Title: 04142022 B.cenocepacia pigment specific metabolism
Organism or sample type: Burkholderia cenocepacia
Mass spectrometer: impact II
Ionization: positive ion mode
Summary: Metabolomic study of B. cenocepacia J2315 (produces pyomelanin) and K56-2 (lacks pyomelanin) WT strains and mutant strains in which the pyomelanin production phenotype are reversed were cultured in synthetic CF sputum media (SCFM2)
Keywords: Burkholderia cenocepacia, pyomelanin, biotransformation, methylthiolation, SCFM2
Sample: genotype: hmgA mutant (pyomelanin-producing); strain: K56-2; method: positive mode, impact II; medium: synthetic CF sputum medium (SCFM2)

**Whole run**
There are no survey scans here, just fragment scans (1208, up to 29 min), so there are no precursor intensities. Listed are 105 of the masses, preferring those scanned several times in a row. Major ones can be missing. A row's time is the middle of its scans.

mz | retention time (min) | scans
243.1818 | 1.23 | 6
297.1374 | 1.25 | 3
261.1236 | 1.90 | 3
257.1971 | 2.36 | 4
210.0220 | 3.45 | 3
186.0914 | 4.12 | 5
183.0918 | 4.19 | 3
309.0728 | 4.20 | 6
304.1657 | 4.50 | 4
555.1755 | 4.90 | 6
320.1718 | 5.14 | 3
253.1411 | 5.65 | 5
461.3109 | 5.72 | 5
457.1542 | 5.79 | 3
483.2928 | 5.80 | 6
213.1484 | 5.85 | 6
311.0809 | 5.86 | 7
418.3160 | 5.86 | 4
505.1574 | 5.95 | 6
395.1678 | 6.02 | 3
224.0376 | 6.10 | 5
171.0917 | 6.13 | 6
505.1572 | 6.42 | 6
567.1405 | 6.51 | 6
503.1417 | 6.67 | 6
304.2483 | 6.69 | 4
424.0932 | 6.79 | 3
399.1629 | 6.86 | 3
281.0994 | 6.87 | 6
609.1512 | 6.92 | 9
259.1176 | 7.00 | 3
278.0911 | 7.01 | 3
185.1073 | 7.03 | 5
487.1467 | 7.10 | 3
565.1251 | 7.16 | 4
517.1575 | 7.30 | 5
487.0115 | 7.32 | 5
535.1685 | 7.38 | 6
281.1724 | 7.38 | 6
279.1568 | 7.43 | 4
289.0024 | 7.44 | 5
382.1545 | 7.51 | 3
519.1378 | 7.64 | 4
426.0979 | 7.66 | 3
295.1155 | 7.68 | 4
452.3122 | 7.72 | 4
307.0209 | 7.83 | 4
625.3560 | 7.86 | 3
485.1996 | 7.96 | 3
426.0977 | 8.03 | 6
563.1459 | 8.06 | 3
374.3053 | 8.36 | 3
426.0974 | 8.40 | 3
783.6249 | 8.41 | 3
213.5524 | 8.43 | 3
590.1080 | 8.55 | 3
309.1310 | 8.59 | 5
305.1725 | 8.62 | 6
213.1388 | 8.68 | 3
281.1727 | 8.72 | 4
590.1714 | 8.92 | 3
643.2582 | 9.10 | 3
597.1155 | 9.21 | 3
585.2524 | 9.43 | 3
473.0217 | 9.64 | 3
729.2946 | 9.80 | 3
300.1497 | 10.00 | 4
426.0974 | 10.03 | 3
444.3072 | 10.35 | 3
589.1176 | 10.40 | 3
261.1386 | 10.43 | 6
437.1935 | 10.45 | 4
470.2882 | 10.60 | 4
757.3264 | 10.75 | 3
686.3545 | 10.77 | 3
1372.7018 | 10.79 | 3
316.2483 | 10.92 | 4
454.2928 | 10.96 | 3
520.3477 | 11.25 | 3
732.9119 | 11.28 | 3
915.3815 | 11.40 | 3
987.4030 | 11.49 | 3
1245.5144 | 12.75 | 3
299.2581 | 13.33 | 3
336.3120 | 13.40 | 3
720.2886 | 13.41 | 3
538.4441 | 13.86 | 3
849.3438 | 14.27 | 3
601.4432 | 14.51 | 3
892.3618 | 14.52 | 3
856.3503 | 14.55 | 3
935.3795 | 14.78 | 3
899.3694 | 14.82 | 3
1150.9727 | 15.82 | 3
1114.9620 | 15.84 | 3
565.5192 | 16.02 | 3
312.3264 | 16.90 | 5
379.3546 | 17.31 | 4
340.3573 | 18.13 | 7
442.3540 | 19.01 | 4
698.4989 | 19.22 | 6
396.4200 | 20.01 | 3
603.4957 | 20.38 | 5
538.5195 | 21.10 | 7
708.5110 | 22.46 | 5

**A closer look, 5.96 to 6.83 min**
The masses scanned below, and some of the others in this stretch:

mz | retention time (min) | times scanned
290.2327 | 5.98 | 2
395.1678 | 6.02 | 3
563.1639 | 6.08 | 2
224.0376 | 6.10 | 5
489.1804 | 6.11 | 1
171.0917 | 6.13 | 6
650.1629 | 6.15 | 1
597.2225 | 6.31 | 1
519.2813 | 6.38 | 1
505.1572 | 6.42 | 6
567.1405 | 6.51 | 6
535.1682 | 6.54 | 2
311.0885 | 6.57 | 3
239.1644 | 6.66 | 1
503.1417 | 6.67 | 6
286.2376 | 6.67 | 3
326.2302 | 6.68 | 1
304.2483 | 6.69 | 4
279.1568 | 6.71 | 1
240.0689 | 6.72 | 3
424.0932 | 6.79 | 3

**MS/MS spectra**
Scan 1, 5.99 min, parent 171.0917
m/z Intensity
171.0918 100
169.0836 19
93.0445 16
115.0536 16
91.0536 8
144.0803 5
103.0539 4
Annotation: C11H11N2+; most likely C11H10N2 as [M+H]+. No structure assigned.
Fragment ions:
- 171.0918 = C11H11N2+ (precursor)
- 144.0803 = C10H10N+ loss of HCN
- 115.0536 = C9H7+ loss of C2H4N2
- 103.0539 = C8H7+ loss of C3H4N2
- 93.0445 = C5H5N2+ loss of C6H6
- 91.0536 = C7H7+ loss of C4H4N2

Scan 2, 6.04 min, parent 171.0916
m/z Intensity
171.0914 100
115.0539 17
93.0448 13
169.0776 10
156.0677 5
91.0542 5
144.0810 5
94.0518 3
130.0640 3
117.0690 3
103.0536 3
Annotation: Likely 2-benzylpyrazine, c1ccc(Cc2cnccn2)cc1 (C11H10N2, [M+H]+). Likely class: Diazines.
Candidates for C11H10N2 [M+H]+, with the chance of each:
- 2-benzylpyrazine, c1ccc(Cc2cnccn2)cc1 (75%)
- none of these (25%)
Fragment ions:
- 171.0914 = C11H11N2+ (precursor)
- 156.0677 = C10H8N2+•
- 144.0810 = C10H10N+ loss of HCN
- 117.0690 = C9H9+ loss of C2H2N2
- 115.0539 = C9H7+ loss of C2H4N2
- 103.0536 = C8H7+ loss of C3H4N2
- 94.0518 = C5H6N2+•
- 93.0448 = C5H5N2+ from *Cc1cnccn1
- 91.0542 = C7H7+ benzyl/tropylium

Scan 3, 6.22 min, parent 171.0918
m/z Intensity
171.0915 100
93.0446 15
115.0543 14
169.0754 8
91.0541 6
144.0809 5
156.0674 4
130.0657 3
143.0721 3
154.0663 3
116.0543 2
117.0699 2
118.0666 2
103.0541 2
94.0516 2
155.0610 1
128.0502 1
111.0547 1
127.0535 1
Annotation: Likely 2-benzylpyrazine, c1ccc(Cc2cnccn2)cc1 (C11H10N2, [M+H]+). Likely class: Diazines.
Candidates for C11H10N2 [M+H]+, with the chance of each:
- 2-benzylpyrazine, c1ccc(Cc2cnccn2)cc1 (75%)
- none of these (25%)
Fragment ions:
- 171.0915 = C11H11N2+ (precursor)
- 156.0674 = C10H8N2+•
- 155.0610 = C10H7N2+ loss of CH4
- 144.0809 = C10H10N+ loss of HCN
- 143.0721 = C10H9N+•
- 130.0657 = C9H8N+ loss of C2H3N
- 128.0502 = C9H6N+ loss of C2H5N
- 127.0535 = C10H7+ loss of CH4N2
- 117.0699 = C9H9+ loss of C2H2N2
- 115.0543 = C9H7+ loss of C2H4N2
- 103.0541 = C8H7+ loss of C3H4N2
- 94.0516 = C5H6N2+•
- 93.0446 = C5H5N2+ from *Cc1cnccn1
- 91.0541 = C7H7+ benzyl/tropylium

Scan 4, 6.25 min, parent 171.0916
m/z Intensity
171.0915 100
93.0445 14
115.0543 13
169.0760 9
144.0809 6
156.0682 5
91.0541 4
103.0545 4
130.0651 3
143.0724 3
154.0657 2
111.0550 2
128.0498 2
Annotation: Likely 2-benzylpyrazine, c1ccc(Cc2cnccn2)cc1 (C11H10N2, [M+H]+). Likely class: Diazines.
Candidates for C11H10N2 [M+H]+, with the chance of each:
- 2-benzylpyrazine, c1ccc(Cc2cnccn2)cc1 (75%)
- none of these (25%)
Fragment ions:
- 171.0915 = C11H11N2+ (precursor)
- 156.0682 = C10H8N2+•
- 154.0657 = C11H8N+ loss of NH3
- 144.0809 = C10H10N+ loss of HCN
- 143.0724 = C10H9N+•
- 130.0651 = C9H8N+ loss of C2H3N
- 128.0498 = C9H6N+ loss of C2H5N
- 115.0543 = C9H7+ loss of C2H4N2
- 103.0545 = C8H7+ loss of C3H4N2
- 93.0445 = C5H5N2+ from *Cc1cnccn1
- 91.0541 = C7H7+ benzyl/tropylium

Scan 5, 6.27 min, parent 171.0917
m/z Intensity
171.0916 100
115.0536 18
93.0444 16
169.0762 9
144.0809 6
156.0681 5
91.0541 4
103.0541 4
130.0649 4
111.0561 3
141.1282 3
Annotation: Likely 2-benzylpyrazine, c1ccc(Cc2cnccn2)cc1 (C11H10N2, [M+H]+). Likely class: Diazines.
Candidates for C11H10N2 [M+H]+, with the chance of each:
- 2-benzylpyrazine, c1ccc(Cc2cnccn2)cc1 (74%)
- none of these (26%)
Fragment ions:
- 171.0916 = C11H11N2+ (precursor)
- 156.0681 = C10H8N2+•
- 144.0809 = C10H10N+ loss of HCN
- 130.0649 = C9H8N+ loss of C2H3N
- 115.0536 = C9H7+ loss of C2H4N2
- 103.0541 = C8H7+ loss of C3H4N2
- 93.0444 = C5H5N2+ from *Cc1cnccn1
- 91.0541 = C7H7+ benzyl/tropylium

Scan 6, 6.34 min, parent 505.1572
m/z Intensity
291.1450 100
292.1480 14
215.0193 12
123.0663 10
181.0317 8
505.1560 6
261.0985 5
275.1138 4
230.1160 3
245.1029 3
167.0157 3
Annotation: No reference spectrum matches. Formula candidates: C23H29N4O5S2+ 0.14. Low-mass fragments fit 123.0663 C5H7N4+.

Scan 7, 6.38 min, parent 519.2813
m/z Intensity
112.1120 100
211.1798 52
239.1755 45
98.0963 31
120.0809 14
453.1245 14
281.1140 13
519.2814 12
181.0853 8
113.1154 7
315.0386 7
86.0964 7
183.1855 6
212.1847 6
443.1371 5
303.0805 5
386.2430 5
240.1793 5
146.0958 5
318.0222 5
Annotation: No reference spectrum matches. Formula candidates: C26H39N4O7+ 0.26. Low-mass fragments fit 120.0809 C8H10N+, 112.1120 C7H14N+, 98.0963 C6H12N+, 86.0964 C5H12N+.

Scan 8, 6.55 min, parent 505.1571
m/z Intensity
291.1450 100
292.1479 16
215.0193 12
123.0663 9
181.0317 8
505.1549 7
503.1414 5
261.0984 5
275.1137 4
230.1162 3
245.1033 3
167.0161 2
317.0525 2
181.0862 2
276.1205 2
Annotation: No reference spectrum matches. Formula candidates: C23H29N4O5S2+ 0.16. Low-mass fragments fit 123.0663 C5H7N4+.

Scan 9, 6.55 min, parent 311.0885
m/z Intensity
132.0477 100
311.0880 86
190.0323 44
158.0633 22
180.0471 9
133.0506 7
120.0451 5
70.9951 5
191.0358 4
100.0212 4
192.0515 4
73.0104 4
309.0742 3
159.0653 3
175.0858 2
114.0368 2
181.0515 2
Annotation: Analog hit: Pyochelin Methyl Ester | COC(=O)C1CSC(C2CSC(c3ccccc3O)=N2)N1C | [M+H]+ | delta -27.9949 | -CO. Likely C14H18N2O2S2, observed as [M+H]+. The formula is firmer than the structure.
Fragment ions:
- 311.0880 = C14H19N2O2S2+ (precursor)
- 190.0323 = C10H8NOS+
- 180.0471 = C9H10NOS+
- 158.0633 = C7H12NOS+
- 132.0477 = C5H10NOS+
- 120.0451 = C7H6NO+
- 100.0212 = C4H6NS+
- 70.9951 = C3H3S+

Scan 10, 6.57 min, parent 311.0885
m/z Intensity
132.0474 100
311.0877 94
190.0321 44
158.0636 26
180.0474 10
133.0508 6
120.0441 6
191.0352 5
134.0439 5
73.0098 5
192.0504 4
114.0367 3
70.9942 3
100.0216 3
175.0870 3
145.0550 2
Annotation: C14H19N2O2S2+; most likely C14H18N2O2S2 as [M+H]+. No structure assigned.
Candidates for C14H18N2O2S2 [M+H]+, with the chance of each:
- CN1C(CO)CSC1C1CSC(c2ccccc2O)=N1 (in silico) (13%)
- CC(O)C1CSC(C2CSC(c3ccccc3O)=N2)N1 (in silico) (5%)
- none of these (82%)
Fragment ions:
- 311.0877 = C14H19N2O2S2+ (precursor)
- 190.0321 = C10H8NOS+
- 180.0474 = C9H10NOS+
- 158.0636 = C7H12NOS+
- 132.0474 = C5H10NOS+
- 120.0441 = C7H6NO+
- 73.0098 = C3H5S+

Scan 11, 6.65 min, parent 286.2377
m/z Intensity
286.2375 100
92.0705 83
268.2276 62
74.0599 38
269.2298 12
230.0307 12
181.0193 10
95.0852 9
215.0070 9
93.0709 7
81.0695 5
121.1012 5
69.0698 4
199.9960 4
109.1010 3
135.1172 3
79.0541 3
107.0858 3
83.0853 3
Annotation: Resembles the [M+H]+ spectrum of FA 13:1 amide of threonine (m/z 314.2326); the precursor differs by -CO. Formula C16H31NO3, [M+H]+. The formula is firmer than the structure.
Fragment ions:
- 286.2375 = C16H32NO3+ (precursor)
- 268.2276 = C16H30NO2+ loss of H2O
- 135.1172 = C10H15+
- 121.1012 = C9H13+
- 109.1010 = C8H13+
- 107.0858 = C8H11+
- 95.0852 = C7H11+
- 92.0705 = C3H10NO2+
- 83.0853 = C6H11+
- 81.0695 = C6H9+
- 79.0541 = C6H7+
- 74.0599 = C3H8NO+
- 69.0698 = C5H9+

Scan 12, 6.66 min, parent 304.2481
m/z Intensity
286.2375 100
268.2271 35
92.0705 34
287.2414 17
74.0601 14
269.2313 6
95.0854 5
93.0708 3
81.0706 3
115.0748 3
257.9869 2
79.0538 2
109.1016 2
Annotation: C16H34NO4+; most likely C16H33NO4 as [M+H]+. No structure assigned.
Fragment ions:
- 286.2375 = C16H32NO3+ loss of H2O
- 268.2271 = C16H30NO2+ loss of 2 H2O
- 95.0854 = C7H11+
- 92.0705 = C3H10NO2+
- 74.0601 = C3H8NO+

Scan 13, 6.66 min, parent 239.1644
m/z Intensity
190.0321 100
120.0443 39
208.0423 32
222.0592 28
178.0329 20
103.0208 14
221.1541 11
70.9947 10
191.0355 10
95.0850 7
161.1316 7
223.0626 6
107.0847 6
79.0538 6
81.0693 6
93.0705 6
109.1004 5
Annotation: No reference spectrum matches. No confident formula. Mass differences fit H2O to 221.1541. Low-mass fragments fit 95.0850 C7H11+, 81.0693 C6H9+, 79.0538 C6H7+.

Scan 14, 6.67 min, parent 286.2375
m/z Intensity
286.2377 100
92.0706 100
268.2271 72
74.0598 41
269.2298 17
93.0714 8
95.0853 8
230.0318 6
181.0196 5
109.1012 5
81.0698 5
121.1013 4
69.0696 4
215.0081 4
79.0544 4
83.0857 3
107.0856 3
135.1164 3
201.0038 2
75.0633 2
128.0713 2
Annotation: Comes out with scan 12, and the two masses fit one molecule, C16H33NO4, as [M+H]+ there and [M+H-H2O]+ here. So this ion is probably C16H32NO3+.
Fragment ions:
- 286.2377 = C16H32NO3+ (precursor)
- 268.2271 = C16H30NO2+ loss of H2O
- 135.1164 = C10H15+
- 121.1013 = C9H13+
- 109.1012 = C8H13+
- 107.0856 = C8H11+
- 95.0853 = C7H11+
- 92.0706 = C3H10NO2+
- 83.0857 = C6H11+
- 81.0698 = C6H9+
- 79.0544 = C6H7+
- 74.0598 = C3H8NO+
- 69.0696 = C5H9+

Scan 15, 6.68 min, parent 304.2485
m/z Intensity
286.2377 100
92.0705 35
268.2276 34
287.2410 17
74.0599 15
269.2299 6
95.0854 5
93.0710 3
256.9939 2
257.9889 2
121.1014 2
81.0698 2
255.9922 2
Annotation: C16H34NO4+; most likely C16H33NO4 as [M+H]+. No structure assigned.
Fragment ions:
- 286.2377 = C16H32NO3+ loss of H2O
- 268.2276 = C16H30NO2+ loss of 2 H2O
- 95.0854 = C7H11+
- 92.0705 = C3H10NO2+
- 74.0599 = C3H8NO+

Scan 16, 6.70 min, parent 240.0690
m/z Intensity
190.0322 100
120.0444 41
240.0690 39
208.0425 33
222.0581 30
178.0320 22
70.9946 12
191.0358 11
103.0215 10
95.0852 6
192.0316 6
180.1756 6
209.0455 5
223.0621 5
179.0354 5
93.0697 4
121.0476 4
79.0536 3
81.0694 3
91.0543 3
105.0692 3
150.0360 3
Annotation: C11H14NO3S+; most likely C11H13NO3S as [M+H]+. No structure assigned.
Candidates for C11H13NO3S [M+H]+, with the chance of each:
- COC(O)C1CSC(c2ccccc2O)=N1 (in silico) (9%)
- COCC1(O)CSC(c2ccccc2O)=N1 (in silico) (4%)
- COC1(CO)CSC(c2ccccc2O)=N1 (in silico) (3%)
- COC1SC(c2ccccc2O)=NC1CO (in silico) (3%)
- none of these (81%)
Fragment ions:
- 240.0690 = C11H14NO3S+ (precursor)
- 222.0581 = C11H12NO2S+ loss of H2O
- 208.0425 = C10H10NO2S+ loss of CH4O
- 190.0322 = C10H8NOS+
- 178.0320 = C9H8NOS+ loss of C2H6O2
- 120.0444 = C7H6NO+
- 103.0215 = C4H7OS+
- 95.0852 = C7H11+
- 93.0697 = C7H9+
- 70.9946 = C3H3S+

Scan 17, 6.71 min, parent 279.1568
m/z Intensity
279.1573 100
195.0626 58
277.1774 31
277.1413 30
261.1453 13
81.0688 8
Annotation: Best ion formula, uncertain: C14H24NaO4+.
Fragment ions:
- 279.1573 = C14H24NaO4+ (precursor)
- 261.1453 = C14H22NaO3+ loss of H2O
- 195.0626 = C8H12NaO4+ loss of C6H12

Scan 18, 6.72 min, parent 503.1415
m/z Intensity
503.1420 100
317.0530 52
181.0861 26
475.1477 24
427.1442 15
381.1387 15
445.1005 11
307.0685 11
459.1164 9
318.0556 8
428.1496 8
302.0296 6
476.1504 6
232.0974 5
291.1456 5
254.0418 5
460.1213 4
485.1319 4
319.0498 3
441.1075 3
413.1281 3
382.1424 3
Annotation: C23H27N4O5S2+; most likely C23H26N4O5S2 as [M+H]+. No structure assigned.
Fragment ions:
- 503.1420 = C23H27N4O5S2+ (precursor)
- 485.1319 = C23H25N4O4S2+ loss of H2O
- 475.1477 = C22H27N4O4S2+ loss of CO
- 459.1164 = C21H23N4O4S2+ loss of C2H4O
- 445.1005 = C20H21N4O4S2+ loss of C3H6O
- 427.1442 = C21H23N4O4S+ loss of C2H4OS
- 413.1281 = C20H21N4O4S+ loss of C3H6OS
- 381.1387 = C20H21N4O2S+
- 319.0498 = C13H11N4O4S+
- 317.0530 = C14H13N4OS2+
- 307.0685 = C13H15N4OS2+
- 302.0296 = C15H12NO2S2+
- 291.1456 = C14H19N4O3+
- 254.0418 = C10H12N3OS2+
- 232.0974 = C13H14NO3+
- 181.0861 = C10H13O3+

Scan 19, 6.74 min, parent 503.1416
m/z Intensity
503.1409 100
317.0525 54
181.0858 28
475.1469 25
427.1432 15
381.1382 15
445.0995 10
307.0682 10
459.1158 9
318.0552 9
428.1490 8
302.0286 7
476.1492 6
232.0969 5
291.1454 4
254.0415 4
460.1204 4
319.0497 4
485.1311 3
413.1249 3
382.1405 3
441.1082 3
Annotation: C23H27N4O5S2+; most likely C23H26N4O5S2 as [M+H]+. No structure assigned.
Fragment ions:
- 503.1409 = C23H27N4O5S2+ (precursor)
- 485.1311 = C23H25N4O4S2+ loss of H2O
- 475.1469 = C22H27N4O4S2+ loss of CO
- 459.1158 = C21H23N4O4S2+ loss of C2H4O
- 445.0995 = C20H21N4O4S2+ loss of C3H6O
- 427.1432 = C21H23N4O4S+ loss of C2H4OS
- 381.1382 = C20H21N4O2S+
- 319.0497 = C13H11N4O4S+
- 317.0525 = C14H13N4OS2+
- 307.0682 = C13H15N4OS2+
- 291.1454 = C14H19N4O3+
- 254.0415 = C10H12N3OS2+
- 232.0969 = C13H14NO3+
- 181.0858 = C10H13O3+

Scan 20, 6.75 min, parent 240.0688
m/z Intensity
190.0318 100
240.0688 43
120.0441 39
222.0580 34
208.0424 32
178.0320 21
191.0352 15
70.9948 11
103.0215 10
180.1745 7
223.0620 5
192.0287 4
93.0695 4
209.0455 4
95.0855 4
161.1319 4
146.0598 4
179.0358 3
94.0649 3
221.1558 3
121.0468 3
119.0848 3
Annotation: C11H14NO3S+; most likely C11H13NO3S as [M+H]+. No structure assigned.
Candidates for C11H13NO3S [M+H]+, with the chance of each:
- COC(O)C1CSC(c2ccccc2O)=N1 (in silico) (9%)
- COCC1(O)CSC(c2ccccc2O)=N1 (in silico) (4%)
- COC1(CO)CSC(c2ccccc2O)=N1 (in silico) (3%)
- COC1SC(c2ccccc2O)=NC1CO (in silico) (3%)
- none of these (81%)
Fragment ions:
- 240.0688 = C11H14NO3S+ (precursor)
- 222.0580 = C11H12NO2S+ loss of H2O
- 208.0424 = C10H10NO2S+ loss of CH4O
- 190.0318 = C10H8NOS+
- 178.0320 = C9H8NOS+ loss of C2H6O2
- 120.0441 = C7H6NO+
- 103.0215 = C4H7OS+
- 93.0695 = C7H9+
- 70.9948 = C3H3S+

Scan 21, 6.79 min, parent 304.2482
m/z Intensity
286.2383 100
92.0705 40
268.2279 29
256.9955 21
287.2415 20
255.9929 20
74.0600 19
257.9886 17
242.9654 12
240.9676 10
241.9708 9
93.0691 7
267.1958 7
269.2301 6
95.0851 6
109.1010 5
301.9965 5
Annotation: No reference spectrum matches. Formula candidates: C16H34NO4+ 0.96. If right, neutral C16H33NO4, [M+H]+. Assuming C16H34NO4+: assigned product ions: 286.2383 C16H32NO3+, 268.2279 C16H30NO2+, 109.1010 C8H13+, 95.0851 C7H11+, 93.0691 C7H9+, 92.0705 C3H10NO2+, 74.0600 C3H8NO+. Mass differences fit H2O to 286.2383, 2 H2O to 268.2279.

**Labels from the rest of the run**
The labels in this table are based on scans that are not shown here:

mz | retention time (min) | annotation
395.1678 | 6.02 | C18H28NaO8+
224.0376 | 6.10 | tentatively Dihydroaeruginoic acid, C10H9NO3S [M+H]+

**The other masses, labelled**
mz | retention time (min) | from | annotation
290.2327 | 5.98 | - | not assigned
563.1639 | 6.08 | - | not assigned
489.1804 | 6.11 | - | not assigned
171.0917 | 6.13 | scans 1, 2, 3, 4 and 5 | likely 2-benzylpyrazine, C11H10N2 [M+H]+
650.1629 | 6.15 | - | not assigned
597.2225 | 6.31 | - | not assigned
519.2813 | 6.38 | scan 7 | not assigned
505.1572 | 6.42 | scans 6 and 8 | not assigned
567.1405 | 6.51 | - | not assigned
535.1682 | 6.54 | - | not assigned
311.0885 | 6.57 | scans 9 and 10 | probably C14H18N2O2S2 [M+H]+
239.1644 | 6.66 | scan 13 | not assigned
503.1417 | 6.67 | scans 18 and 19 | probably C23H26N4O5S2 [M+H]+
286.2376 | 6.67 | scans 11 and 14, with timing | probably [M+H-H2O]+ of the molecule that gives 304.2483 (C16H33NO4)
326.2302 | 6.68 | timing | probably [M+Na]+ of the molecule that gives 304.2483 (C16H33NO4)
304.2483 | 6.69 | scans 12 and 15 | probably C16H33NO4 [M+H]+
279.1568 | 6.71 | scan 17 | tentatively C14H24NaO4+
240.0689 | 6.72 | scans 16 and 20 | probably C11H13NO3S [M+H]+
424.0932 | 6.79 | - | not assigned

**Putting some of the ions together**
- At 6.69 min, 3 masses probably come from one molecule, C16H33NO4: 304.2483 [M+H]+, 326.2302 [M+Na]+ and 286.2376 [M+H-H2O]+.